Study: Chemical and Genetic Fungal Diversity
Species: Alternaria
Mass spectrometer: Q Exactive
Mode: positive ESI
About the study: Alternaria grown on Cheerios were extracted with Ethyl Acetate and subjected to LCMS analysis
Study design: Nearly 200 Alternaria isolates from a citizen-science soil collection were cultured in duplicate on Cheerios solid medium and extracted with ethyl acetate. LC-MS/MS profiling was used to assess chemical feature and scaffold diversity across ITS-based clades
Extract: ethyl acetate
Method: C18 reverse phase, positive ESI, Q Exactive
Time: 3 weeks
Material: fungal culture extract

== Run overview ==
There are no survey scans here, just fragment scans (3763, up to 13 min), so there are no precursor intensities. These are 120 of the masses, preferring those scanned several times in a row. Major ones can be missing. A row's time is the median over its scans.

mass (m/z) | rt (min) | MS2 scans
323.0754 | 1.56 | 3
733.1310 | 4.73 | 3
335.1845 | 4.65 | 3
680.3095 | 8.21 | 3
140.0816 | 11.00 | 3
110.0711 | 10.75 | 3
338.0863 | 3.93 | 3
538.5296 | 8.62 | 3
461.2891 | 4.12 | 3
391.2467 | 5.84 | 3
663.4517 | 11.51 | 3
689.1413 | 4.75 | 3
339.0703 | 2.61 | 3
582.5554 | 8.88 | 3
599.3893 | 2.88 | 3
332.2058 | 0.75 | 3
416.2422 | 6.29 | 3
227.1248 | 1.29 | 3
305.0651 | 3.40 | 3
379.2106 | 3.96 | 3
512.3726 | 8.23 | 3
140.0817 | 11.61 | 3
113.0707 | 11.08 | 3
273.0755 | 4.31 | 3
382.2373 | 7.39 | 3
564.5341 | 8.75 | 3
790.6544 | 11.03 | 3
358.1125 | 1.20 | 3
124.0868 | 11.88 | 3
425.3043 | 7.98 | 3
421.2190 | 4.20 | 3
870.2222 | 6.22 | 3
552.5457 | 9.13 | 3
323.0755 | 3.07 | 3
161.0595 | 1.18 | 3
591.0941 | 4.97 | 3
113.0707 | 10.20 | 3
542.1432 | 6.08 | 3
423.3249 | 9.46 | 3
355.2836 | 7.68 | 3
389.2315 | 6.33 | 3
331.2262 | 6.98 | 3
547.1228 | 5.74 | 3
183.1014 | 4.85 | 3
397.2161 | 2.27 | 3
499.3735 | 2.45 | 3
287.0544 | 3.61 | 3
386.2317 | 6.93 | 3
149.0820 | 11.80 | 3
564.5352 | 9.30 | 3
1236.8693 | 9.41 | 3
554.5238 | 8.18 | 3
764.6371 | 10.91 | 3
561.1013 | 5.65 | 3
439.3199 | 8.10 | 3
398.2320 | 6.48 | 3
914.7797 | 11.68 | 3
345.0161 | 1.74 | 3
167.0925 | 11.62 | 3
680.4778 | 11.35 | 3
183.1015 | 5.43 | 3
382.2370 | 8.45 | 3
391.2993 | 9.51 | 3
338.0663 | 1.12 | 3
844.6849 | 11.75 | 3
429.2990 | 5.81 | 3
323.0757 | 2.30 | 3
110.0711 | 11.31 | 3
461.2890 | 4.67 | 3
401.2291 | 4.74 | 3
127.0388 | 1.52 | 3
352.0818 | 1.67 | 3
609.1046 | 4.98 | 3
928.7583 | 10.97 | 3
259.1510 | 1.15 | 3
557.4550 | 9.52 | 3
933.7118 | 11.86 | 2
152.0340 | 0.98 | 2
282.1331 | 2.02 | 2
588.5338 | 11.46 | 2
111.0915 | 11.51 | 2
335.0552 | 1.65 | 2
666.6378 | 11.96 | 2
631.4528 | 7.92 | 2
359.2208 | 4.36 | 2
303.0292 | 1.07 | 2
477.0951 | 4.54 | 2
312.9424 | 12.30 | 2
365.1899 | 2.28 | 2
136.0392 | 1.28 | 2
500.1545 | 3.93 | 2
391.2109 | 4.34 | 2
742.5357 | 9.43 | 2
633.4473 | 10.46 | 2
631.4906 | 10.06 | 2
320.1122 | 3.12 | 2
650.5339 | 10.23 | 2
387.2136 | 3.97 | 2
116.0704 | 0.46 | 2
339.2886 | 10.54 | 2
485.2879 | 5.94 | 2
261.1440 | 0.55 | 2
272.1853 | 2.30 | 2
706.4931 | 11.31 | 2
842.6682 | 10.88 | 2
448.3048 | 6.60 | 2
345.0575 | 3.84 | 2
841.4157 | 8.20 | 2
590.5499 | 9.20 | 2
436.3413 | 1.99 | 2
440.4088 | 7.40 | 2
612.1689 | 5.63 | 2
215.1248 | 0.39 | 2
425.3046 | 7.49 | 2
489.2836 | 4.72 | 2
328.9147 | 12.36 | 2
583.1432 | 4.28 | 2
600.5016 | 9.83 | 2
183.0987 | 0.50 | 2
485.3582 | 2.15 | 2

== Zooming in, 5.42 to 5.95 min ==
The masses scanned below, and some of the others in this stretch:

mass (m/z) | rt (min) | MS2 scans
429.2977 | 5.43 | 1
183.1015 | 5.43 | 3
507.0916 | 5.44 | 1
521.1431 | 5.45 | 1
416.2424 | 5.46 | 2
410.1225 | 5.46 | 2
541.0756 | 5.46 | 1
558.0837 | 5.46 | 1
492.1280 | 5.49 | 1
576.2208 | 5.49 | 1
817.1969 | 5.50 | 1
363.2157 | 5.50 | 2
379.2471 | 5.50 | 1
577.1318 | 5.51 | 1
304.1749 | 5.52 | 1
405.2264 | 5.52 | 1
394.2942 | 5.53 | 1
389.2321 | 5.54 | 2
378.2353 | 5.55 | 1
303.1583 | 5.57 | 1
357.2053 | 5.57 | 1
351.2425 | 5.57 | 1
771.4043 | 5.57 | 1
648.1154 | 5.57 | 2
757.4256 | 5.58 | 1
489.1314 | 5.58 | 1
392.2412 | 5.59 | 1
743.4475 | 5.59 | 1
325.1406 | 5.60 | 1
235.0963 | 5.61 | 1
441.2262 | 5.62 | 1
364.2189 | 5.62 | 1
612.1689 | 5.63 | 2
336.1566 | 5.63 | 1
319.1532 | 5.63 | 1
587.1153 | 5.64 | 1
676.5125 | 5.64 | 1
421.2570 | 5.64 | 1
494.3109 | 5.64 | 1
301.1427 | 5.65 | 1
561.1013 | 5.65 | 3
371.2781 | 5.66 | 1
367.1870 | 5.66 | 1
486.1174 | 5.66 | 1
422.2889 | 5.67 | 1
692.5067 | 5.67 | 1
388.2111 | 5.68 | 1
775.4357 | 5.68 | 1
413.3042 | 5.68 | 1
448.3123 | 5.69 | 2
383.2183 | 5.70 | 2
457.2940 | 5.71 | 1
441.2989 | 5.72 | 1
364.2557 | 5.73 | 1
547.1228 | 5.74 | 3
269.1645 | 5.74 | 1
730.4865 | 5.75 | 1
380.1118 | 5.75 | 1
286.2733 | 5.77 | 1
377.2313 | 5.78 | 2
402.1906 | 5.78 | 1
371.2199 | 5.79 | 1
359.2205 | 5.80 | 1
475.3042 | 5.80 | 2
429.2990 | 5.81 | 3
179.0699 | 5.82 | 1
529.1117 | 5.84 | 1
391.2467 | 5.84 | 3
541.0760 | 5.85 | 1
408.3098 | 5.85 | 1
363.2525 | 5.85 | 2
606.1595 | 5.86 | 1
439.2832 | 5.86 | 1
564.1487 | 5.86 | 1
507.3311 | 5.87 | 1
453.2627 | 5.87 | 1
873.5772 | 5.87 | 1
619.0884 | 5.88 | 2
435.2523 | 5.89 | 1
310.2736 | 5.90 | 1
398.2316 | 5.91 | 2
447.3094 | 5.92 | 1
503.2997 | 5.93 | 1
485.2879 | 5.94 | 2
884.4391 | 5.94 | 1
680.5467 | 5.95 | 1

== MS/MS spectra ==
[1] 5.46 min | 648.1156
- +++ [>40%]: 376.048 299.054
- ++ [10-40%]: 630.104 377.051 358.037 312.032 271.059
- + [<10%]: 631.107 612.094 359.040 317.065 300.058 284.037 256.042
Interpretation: Tentative formulas, best first: C21H31NO20P+ 0.48. Losses from the precursor: H2O to 630.104.

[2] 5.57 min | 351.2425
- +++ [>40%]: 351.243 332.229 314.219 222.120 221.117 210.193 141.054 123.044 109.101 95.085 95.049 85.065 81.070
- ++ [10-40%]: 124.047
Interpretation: Fragments with one fitting formula: 141.054 C7H9O3+, 123.044 C7H7O2+, 109.101 C8H13+, 95.085 C7H11+, 95.049 C6H7O+, 85.065 C5H9O+, 81.070 C6H9+.

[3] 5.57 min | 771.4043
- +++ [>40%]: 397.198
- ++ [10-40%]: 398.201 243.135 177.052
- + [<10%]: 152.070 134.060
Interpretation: Tentative composition C44H60NaO10+.
Annotated peaks: 177.052 C8H10NaO3+; 243.135 C14H20NaO2+; 397.198 C22H30NaO5+

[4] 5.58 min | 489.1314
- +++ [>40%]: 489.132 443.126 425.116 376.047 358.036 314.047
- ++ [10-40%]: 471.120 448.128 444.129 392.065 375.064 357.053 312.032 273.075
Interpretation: Probably not a sample metabolite as such: iron adduct ion, FeC16H35NO10S+.

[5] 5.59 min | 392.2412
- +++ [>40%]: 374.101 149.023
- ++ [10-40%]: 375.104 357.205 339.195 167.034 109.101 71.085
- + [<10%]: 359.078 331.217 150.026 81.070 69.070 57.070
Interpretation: Ion C22H34NO5+, likely [M+NH4]+ of C22H30O5; structure open. This scan alone may not settle the call.
Annotated peaks: 57.070 C4H9+; 69.070 C5H9+; 71.085 C5H11+; 81.070 C6H9+; 109.101 C8H13+; 149.023 C8H5O3+; 167.034 C8H7O4+; 339.195 C22H27O3+ loss of 2 H2O + NH3; 357.205 C22H29O4+ loss of H2O + NH3

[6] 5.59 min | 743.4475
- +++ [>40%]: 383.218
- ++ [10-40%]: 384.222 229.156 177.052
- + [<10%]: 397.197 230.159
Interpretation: Tentative composition C44H64NaO8+.
Annotated peaks: 177.052 C8H10NaO3+; 229.156 C14H22NaO+; 383.218 C22H32NaO4+

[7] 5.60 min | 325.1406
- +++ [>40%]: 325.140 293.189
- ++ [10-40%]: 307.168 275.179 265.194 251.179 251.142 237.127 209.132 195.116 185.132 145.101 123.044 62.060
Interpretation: Ion C18H22NaO4+, likely [M+Na]+ of C18H22O4; structure open. Another ion of the same compound would help confirm this.
Annotated peaks: 123.044 C7H7O2+; 145.101 C11H13+; 185.132 C14H17+; 195.116 C15H15+; 209.132 C16H17+; 237.127 C17H17O+; 251.142 C18H19O+; 325.140 C18H22NaO4+ (precursor)

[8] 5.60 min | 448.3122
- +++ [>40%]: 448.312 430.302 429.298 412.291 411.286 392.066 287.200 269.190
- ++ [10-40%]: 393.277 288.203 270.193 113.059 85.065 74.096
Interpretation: Tentative composition C27H43O5+. What was isolated is the M+1 isotope of that ion.

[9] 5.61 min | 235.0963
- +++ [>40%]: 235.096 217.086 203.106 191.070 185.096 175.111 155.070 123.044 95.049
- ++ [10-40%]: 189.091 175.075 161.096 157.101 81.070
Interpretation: The ion is C13H15O4+.
Annotated peaks: 81.070 C6H9+; 95.049 C6H7O+; 123.044 C7H7O2+; 155.070 C8H11O3+ loss of C5H4O; 157.101 C12H13+ loss of CH2O4; 161.096 C11H13O+ loss of C2H2O3; 175.075 C11H11O2+ loss of C2H4O2; 189.091 C12H13O2+ loss of CH2O2; 191.070 C11H11O3+ loss of C2H4O; 217.086 C13H13O3+ loss of H2O; 235.096 C13H15O4+ (precursor)

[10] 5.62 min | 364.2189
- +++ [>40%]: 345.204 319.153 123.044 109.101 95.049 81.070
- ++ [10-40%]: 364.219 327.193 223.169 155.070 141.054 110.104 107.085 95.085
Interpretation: Tentative composition C21H31O5+. What was isolated is the M+1 isotope of that ion.

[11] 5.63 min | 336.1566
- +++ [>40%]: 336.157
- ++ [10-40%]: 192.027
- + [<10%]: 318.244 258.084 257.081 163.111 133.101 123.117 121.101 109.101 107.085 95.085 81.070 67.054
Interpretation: Fragments with one fitting formula: 163.111 C11H15O+, 133.101 C10H13+, 123.117 C9H15+, 121.101 C9H13+, 109.101 C8H13+, 107.085 C8H11+, 95.085 C7H11+, 81.070 C6H9+, 67.054 C5H7+.

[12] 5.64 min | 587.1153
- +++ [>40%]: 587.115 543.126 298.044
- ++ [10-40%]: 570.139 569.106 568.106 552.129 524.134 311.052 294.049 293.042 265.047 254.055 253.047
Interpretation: Tentative composition C29H24NaO12+. Another ion of the same compound would help confirm this.
Annotated peaks: 253.047 C13H10NaO4+; 254.055 C13H11NaO4+•; 265.047 C14H10NaO4+; 293.042 C15H10NaO5+; 294.049 C15H11NaO5+•; 298.044 C14H11NaO6+•; 311.052 C15H12NaO6+; 543.126 C28H24NaO10+ loss of CO2; 569.106 C29H22NaO11+ loss of H2O; 587.115 C29H24NaO12+ (precursor)

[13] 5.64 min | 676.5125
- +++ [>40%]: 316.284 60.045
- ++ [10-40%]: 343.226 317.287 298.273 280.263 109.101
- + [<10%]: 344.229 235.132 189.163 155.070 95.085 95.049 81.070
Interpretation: Tentative formulas, best first: C40H70NO7+ 0.82. The first would be C40H69NO7 as [M+H]+. If C40H70NO7+: peaks explained: 343.226 C22H31O3+, 316.284 C18H38NO3+, 298.273 C18H36NO2+, 280.263 C18H34NO+, 235.132 C14H19O3+, 155.070 C8H11O3+, 109.101 C8H13+, 60.045 C2H6NO+.

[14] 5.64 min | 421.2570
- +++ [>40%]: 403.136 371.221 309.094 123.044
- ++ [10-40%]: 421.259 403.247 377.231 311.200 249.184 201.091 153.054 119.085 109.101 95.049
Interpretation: Tentative composition C24H37O6+.
Annotated peaks: 95.049 C6H7O+; 109.101 C8H13+; 119.085 C9H11+; 123.044 C7H7O2+; 153.054 C8H9O3+; 201.091 C13H13O2+; 249.184 C16H25O2+; 311.200 C21H27O2+; 371.221 C23H31O4+; 377.231 C22H33O5+ loss of C2H4O; 403.247 C24H35O5+ loss of H2O; 421.259 C24H37O6+ (precursor)

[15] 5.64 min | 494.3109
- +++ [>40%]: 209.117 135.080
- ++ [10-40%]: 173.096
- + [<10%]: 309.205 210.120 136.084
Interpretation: Likely CCCCOCCOCC(O)COc1ccc(C(C)(C)c2ccc(OCC(O)CO)cc2)cc1 (C27H40O7, [M+NH4]+). Likely class: Benzene and substituted derivatives.
Candidates for C27H40O7 [M+NH4]+, with the chance of each: CCCCOCCOCC(O)COc1ccc(C(C)(C)c2ccc(OCC(O)CO)cc2)cc1: 0.78; other: 0.22
Annotated peaks: 135.080 C9H11O+; 173.096 C12H13O+; 209.117 C12H17O3+ (*C(C)(C)c1ccc(OCC(O)CO)cc1); 309.205 C18H29O4+

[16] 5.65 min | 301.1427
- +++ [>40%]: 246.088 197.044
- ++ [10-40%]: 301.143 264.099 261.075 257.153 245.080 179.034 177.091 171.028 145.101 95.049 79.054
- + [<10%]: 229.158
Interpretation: Tentative composition C18H21O4+.
Annotated peaks: 79.054 C6H7+; 95.049 C6H7O+; 145.101 C11H13+; 177.091 C11H13O2+; 179.034 C9H7O4+; 229.158 C16H21O+ loss of C2O3; 245.080 C14H13O4+ loss of C4H8; 246.088 C14H14O4+•; 257.153 C17H21O2+ loss of CO2; 301.143 C18H21O4+ (precursor)

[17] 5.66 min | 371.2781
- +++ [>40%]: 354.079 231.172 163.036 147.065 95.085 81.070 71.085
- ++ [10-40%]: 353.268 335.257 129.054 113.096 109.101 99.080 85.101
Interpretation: Ion C21H39O5+, likely [M+H]+ of C21H38O5; structure open.
Annotated peaks: 71.085 C5H11+; 81.070 C6H9+; 85.101 C6H13+; 95.085 C7H11+; 99.080 C6H11O+; 109.101 C8H13+; 113.096 C7H13O+; 129.054 C6H9O3+; 147.065 C6H11O4+; 335.257 C21H35O3+ loss of 2 H2O; 353.268 C21H37O4+ loss of H2O

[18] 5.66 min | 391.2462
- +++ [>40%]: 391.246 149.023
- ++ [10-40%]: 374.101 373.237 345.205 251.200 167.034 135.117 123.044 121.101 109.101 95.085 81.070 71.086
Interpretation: [M+H]+ of C23H34O5; best candidate, uncertain: ALFADOLONE (aDOLONE) ACETATE, BP STANDARD, CC(=O)OCC(=O)C1CCC2C3CCC4CC(O)CCC4(C)C3C(=O)CC12C.
Candidates for C23H34O5 [M+H]+, with the chance of each: ALFADOLONE (aDOLONE) ACETATE, BP STANDARD, CC(=O)OCC(=O)C1CCC2C3CCC4CC(O)CCC4(C)C3C(=O)CC12C: 0.57; other: 0.43
Annotated peaks: 71.086 C5H11+; 81.070 C6H9+; 95.085 C7H11+; 109.101 C8H13+; 121.101 C9H13+; 123.044 C7H7O2+; 135.117 C10H15+; 149.023 C8H5O3+; 167.034 C8H7O4+; 251.200 C16H27O2+; 345.205 C21H29O4+ loss of C2H6O; 373.237 C23H33O4+ loss of H2O; 391.246 C23H35O5+ (precursor)

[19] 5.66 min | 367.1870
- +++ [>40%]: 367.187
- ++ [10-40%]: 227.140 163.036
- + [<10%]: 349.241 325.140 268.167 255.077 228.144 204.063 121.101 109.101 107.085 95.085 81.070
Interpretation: Ion C21H28NaO4+, likely [M+Na]+ of C21H28O4; structure open.
Candidates for C21H28O4 [M+Na]+, with the chance of each: CC1CC(=O)C2=C(O1)OC1(C)CCC3C(C)(C)C=CC(=O)C3(C)C1C2: 0.16; CC1CC2=C(CC3C(C)(CCC4C(C)(C)C=CC(=O)C43C)O2)C(=O)O1: 0.09; CC(C=O)=CCCC(C)C1=CCC2(C)OC3=C(CC12)C(=O)CCC3O: 0.05; other: 0.70
Annotated peaks: 163.036 C7H8NaO3+; 227.140 C14H20NaO+; 367.187 C21H28NaO4+ (precursor)

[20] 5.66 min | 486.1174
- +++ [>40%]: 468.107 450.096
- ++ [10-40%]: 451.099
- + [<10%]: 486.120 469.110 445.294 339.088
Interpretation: Ion C27H20NO8+, likely [M+H]+ of C27H19NO8; structure open.
Candidates for C27H19NO8 [M+H]+, with the chance of each: Tiancimycin A, COc1ccc2c(c1O)C(=O)c1c3c(cc(O)c1C2=O)C12OC1(C(C)O)C(C#CC=CC#CC2O)N3: 0.23; CC(O)C12OC13c1cc(O)c4c(c1NC2C#CC=CC#CC3O)C(=O)c1c(ccc(CO)c1O)C4=O: 0.03; other: 0.74
Annotated peaks: 450.096 C27H16NO6+ loss of 2 H2O; 468.107 C27H18NO7+ loss of H2O; 486.120 C27H20NO8+ (precursor)

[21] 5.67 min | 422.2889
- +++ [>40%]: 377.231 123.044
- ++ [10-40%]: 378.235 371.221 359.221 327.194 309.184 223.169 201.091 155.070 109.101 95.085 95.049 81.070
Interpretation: Ion C24H40NO5+, likely [M+NH4]+ of C24H36O5; structure open.
Annotated peaks: 81.070 C6H9+; 95.049 C6H7O+; 95.085 C7H11+; 109.101 C8H13+; 123.044 C7H7O2+; 155.070 C8H11O3+; 201.091 C13H13O2+; 223.169 C14H23O2+; 309.184 C21H25O2+; 327.194 C21H27O3+; 359.221 C22H31O4+; 377.231 C22H33O5+ loss of C2H7N

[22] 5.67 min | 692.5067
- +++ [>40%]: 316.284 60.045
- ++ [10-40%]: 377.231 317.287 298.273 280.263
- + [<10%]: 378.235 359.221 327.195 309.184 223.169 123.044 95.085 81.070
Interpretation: Tentative formulas, best first: C40H70NO8+ 0.40; C38H71NNaO8+ 0.11. Fragments with one fitting formula: 123.044 C7H7O2+, 60.045 C2H6NO+.

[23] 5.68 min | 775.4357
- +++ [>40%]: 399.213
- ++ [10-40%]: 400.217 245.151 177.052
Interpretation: Tentative composition C44H64NaO10+. Another ion of the same compound would help confirm this.
Annotated peaks: 177.052 C8H10NaO3+; 245.151 C14H22NaO2+; 399.213 C22H32NaO5+

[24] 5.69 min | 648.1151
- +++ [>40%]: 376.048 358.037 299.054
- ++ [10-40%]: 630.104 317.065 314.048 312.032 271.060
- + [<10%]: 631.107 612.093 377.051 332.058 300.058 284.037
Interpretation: Tentative formulas, best first: C21H31NO20P+ 0.27. Losses from the precursor: H2O to 630.104.

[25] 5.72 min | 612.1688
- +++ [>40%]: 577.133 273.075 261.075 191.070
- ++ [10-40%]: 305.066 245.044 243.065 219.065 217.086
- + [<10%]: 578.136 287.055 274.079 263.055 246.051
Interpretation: Tentative composition C30H30NO13+. Another ion of the same compound would help confirm this.
Annotated peaks: 191.070 C11H11O3+; 217.086 C13H13O3+; 219.065 C12H11O4+; 243.065 C14H11O4+; 245.044 C13H9O5+; 261.075 C14H13O5+; 263.055 C13H11O6+; 273.075 C15H13O5+; 287.055 C15H11O6+; 305.066 C15H13O7+; 577.133 C30H25O12+ loss of H2O + NH3

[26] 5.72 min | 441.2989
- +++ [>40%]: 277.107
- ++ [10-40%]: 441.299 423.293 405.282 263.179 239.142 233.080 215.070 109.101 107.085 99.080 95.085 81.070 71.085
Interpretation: Tentative composition C28H41O4+.
Annotated peaks: 71.085 C5H11+; 81.070 C6H9+; 95.085 C7H11+; 99.080 C6H11O+; 107.085 C8H11+; 109.101 C8H13+; 215.070 C13H11O3+; 233.080 C13H13O4+; 239.142 C17H19O+; 263.179 C20H23+; 441.299 C28H41O4+ (precursor)

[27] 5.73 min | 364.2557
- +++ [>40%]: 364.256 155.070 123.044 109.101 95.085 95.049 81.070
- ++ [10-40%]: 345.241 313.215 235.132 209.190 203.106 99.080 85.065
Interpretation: Ion C22H35O4+, likely [M+H]+ of C22H34O4; structure open. What was isolated is the M+1 isotope of that ion.

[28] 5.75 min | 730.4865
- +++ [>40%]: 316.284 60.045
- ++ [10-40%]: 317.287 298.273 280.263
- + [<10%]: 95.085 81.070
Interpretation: Tentative formulas, best first: C42H68NO9+ 0.55. The first would be C42H67NO9 as [M+H]+. If C42H68NO9+: fragment formulas: 316.284 C18H38NO3+, 298.273 C18H36NO2+, 280.263 C18H34NO+, 60.045 C2H6NO+.

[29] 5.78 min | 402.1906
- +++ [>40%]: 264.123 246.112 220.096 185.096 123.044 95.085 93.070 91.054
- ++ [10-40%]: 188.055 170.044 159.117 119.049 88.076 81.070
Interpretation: Tentative composition C22H28NO6+.
Candidates for C22H27NO6 [M+H]+, with the chance of each: Tirandalydigin, CC(C=CC(O)=C1C(=O)CNC1=O)=CC(C)C1OC2(C)OC(C=CC23CO3)C1C: 0.19; other: 0.81
Annotated peaks: 81.070 C6H9+; 88.076 C4H10NO+; 91.054 C7H7+; 93.070 C7H9+; 95.085 C7H11+; 119.049 C8H7O+; 123.044 C7H7O2+; 159.117 C12H15+; 170.044 C7H8NO4+; 185.096 C13H13O+; 188.055 C7H10NO5+; 220.096 C12H14NO3+; 246.112 C14H16NO3+; 264.123 C14H18NO4+

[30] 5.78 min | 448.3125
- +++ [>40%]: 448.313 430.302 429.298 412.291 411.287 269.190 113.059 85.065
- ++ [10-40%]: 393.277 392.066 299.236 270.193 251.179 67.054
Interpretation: Tentative composition C27H43O5+. What was isolated is the M+1 isotope of that ion.

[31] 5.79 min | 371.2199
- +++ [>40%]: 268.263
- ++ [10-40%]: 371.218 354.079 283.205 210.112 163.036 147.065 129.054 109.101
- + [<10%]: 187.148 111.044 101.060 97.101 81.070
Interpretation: Tentative composition C21H32NaO4+. This scan alone may not settle the call.

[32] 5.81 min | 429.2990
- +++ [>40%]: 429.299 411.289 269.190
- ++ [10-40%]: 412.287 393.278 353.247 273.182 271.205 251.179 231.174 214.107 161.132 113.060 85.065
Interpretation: Ion C27H41O4+, likely [M+H]+ of C27H40O4; structure open. Likely class: Steroids and steroid derivatives.
Annotated peaks: 85.065 C5H9O+; 113.060 C6H9O2+; 161.132 C12H17+; 231.174 C16H23O+; 251.179 C19H23+; 269.190 C19H25O+; 271.205 C19H27O+; 353.247 C24H33O2+ loss of C3H8O2; 393.278 C27H37O2+ loss of 2 H2O; 411.289 C27H39O3+ loss of H2O; 429.299 C27H41O4+ (precursor)

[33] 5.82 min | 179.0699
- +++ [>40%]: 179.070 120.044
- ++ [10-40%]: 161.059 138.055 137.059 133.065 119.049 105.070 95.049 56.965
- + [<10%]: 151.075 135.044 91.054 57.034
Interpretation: Ion C10H11O3+, likely [M+H]+ of C10H10O3; structure open.
Annotated peaks: 57.034 C3H5O+; 91.054 C7H7+ loss of C3H4O3; 95.049 C6H7O+ loss of C4H4O2; 105.070 C8H9+ loss of C2H2O3; 119.049 C8H7O+ loss of C2H4O2; 133.065 C9H9O+ loss of CH2O2; 135.044 C8H7O2+ loss of C2H4O; 137.059 C8H9O2+ loss of C2H2O; 151.075 C9H11O2+ loss of CO; 161.059 C10H9O2+ loss of H2O; 179.070 C10H11O3+ (precursor)

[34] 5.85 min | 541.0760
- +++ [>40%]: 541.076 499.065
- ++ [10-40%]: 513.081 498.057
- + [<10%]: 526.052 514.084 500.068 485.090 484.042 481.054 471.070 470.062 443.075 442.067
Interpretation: Ion C29H17O11+, likely [M+H]+ of C29H16O11; structure open.
Annotated peaks: 443.075 C25H15O8+ loss of C4H2O3; 471.070 C26H15O9+ loss of C3H2O2; 498.057 C27H14O10+•; 499.065 C27H15O10+ loss of C2H2O; 513.081 C28H17O10+ loss of CO; 541.076 C29H17O11+ (precursor)

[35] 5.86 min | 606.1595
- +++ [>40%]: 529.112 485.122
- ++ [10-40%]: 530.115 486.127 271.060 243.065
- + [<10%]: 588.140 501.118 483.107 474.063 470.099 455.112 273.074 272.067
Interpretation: Tentative composition C31H28NO12+.
Annotated peaks: 243.065 C14H11O4+; 271.060 C15H11O5+; 483.107 C28H19O8+; 485.122 C28H21O8+; 529.112 C29H21O10+ loss of C2H7NO2

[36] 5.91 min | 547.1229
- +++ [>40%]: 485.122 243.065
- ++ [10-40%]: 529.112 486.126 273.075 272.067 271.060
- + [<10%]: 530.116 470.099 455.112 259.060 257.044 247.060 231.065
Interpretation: Ion C29H23O11+, likely [M+H]+ of C29H22O11; structure open.
Annotated peaks: 231.065 C13H11O4+; 243.065 C14H11O4+; 247.060 C13H11O5+; 257.044 C14H9O5+; 259.060 C14H11O5+; 271.060 C15H11O5+; 272.067 C15H12O5+•; 273.075 C15H13O5+; 455.112 C27H19O7+ loss of C2H4O4; 485.122 C28H21O8+ loss of CH2O3; 529.112 C29H21O10+ loss of H2O

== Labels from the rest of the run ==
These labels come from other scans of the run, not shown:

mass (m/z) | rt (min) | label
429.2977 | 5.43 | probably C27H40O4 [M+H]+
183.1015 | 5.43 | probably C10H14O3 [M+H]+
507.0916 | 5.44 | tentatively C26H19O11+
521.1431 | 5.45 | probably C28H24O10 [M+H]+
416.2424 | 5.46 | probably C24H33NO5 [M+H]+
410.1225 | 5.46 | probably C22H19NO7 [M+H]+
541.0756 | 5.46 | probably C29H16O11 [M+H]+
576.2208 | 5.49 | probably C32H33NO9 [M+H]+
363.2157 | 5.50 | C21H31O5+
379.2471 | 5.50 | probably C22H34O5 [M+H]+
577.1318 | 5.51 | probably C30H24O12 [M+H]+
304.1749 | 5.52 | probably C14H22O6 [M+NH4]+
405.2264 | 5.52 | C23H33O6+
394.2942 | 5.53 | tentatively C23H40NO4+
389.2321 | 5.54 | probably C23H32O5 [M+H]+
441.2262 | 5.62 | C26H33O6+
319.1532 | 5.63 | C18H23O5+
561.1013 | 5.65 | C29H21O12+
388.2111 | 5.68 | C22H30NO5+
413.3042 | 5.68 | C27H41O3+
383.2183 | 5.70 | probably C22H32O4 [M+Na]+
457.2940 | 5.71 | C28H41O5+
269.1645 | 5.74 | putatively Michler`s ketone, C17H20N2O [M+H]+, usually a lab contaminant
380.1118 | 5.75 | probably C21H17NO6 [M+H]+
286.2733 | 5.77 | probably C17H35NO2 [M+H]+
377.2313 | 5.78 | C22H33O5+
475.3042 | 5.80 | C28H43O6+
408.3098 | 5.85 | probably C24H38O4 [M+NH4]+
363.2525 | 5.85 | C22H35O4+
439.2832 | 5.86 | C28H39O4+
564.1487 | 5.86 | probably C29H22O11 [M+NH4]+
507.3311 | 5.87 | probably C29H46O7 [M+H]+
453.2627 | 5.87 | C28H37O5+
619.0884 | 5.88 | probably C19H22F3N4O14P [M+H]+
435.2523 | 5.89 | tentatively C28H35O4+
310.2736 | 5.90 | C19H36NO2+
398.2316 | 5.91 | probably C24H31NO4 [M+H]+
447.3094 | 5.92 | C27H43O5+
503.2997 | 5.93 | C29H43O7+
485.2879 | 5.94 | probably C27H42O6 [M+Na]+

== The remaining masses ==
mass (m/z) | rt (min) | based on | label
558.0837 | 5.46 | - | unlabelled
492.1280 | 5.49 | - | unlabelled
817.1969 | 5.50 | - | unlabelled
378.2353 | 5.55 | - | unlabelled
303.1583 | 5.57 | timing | probably [M+H]+ of the molecule that gives 325.1406 (C18H22O4)
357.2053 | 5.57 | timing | probably [M+H-H2O]+ of the molecule that gives 392.2412 (C22H30O5)
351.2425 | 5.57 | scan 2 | unlabelled
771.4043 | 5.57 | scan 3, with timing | probably [2M+Na]+ of the molecule that gives 392.2412 (C22H30O5)
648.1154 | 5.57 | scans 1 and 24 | unlabelled
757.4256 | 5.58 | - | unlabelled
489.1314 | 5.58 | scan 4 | probably an iron adduct ion
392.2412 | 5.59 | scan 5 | probably C22H30O5 [M+NH4]+
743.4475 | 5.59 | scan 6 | tentatively C44H64NaO8+
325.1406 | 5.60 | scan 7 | probably C18H22O4 [M+Na]+
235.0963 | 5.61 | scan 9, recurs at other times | C13H15O4+ (perhaps background, or a peak's tail)
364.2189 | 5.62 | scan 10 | perhaps an isotope peak of C21H31O5+
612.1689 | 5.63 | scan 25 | tentatively C30H30NO13+
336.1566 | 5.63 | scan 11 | unlabelled
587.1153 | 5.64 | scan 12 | tentatively C29H24NaO12+
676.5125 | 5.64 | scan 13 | unlabelled
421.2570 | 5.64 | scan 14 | tentatively C24H37O6+
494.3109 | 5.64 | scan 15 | likely CCCCOCCOCC(O)COc1ccc(C(C)(C)c2ccc(OCC(O)CO)cc2)cc1, C27H40O7 [M+NH4]+, usually a lab contaminant
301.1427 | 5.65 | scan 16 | tentatively C18H21O4+
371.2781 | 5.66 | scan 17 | probably C21H38O5 [M+H]+
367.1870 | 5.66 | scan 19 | probably C21H28O4 [M+Na]+
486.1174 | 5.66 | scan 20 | probably C27H19NO8 [M+H]+
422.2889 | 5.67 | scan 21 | probably C24H36O5 [M+NH4]+
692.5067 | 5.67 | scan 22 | unlabelled
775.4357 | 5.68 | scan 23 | tentatively C44H64NaO10+
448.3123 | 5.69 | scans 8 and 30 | perhaps an isotope peak of C27H43O5+
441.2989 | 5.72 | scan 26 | tentatively C28H41O4+
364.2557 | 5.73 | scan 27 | perhaps an isotope peak of C22H35O4+
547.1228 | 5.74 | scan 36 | probably C29H22O11 [M+H]+
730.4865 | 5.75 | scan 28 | unlabelled
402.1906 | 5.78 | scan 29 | tentatively C22H28NO6+
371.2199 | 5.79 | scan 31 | tentatively C21H32NaO4+
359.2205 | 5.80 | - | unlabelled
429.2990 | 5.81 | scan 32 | probably C27H40O4 [M+H]+
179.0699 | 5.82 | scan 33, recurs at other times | probably C10H10O3 [M+H]+ (perhaps background, or a peak's tail)
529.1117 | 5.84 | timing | probably [M+H-H2O]+ of the molecule that gives 564.1487 (C29H22O11)
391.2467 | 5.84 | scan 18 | tentatively ALFADOLONE (aDOLONE) ACETATE, BP STANDARD, C23H34O5 [M+H]+
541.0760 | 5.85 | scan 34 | probably C29H16O11 [M+H]+
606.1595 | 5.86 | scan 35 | tentatively C31H28NO12+
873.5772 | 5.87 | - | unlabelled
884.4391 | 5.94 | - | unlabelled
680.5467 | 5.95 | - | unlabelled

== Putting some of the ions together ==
- At 5.59 min, 3 masses probably come from one molecule, C22H30O5: 392.2412 [M+NH4]+, 357.2053 [M+H-H2O]+ and 771.4043 [2M+Na]+.
- At 5.60 min, 2 masses probably come from one molecule, C18H22O4: 325.1406 [M+Na]+ and 303.1583 [M+H]+.
- At 5.86 min, 2 masses probably come from one molecule, C29H22O11: 564.1487 [M+NH4]+ and 529.1117 [M+H-H2O]+.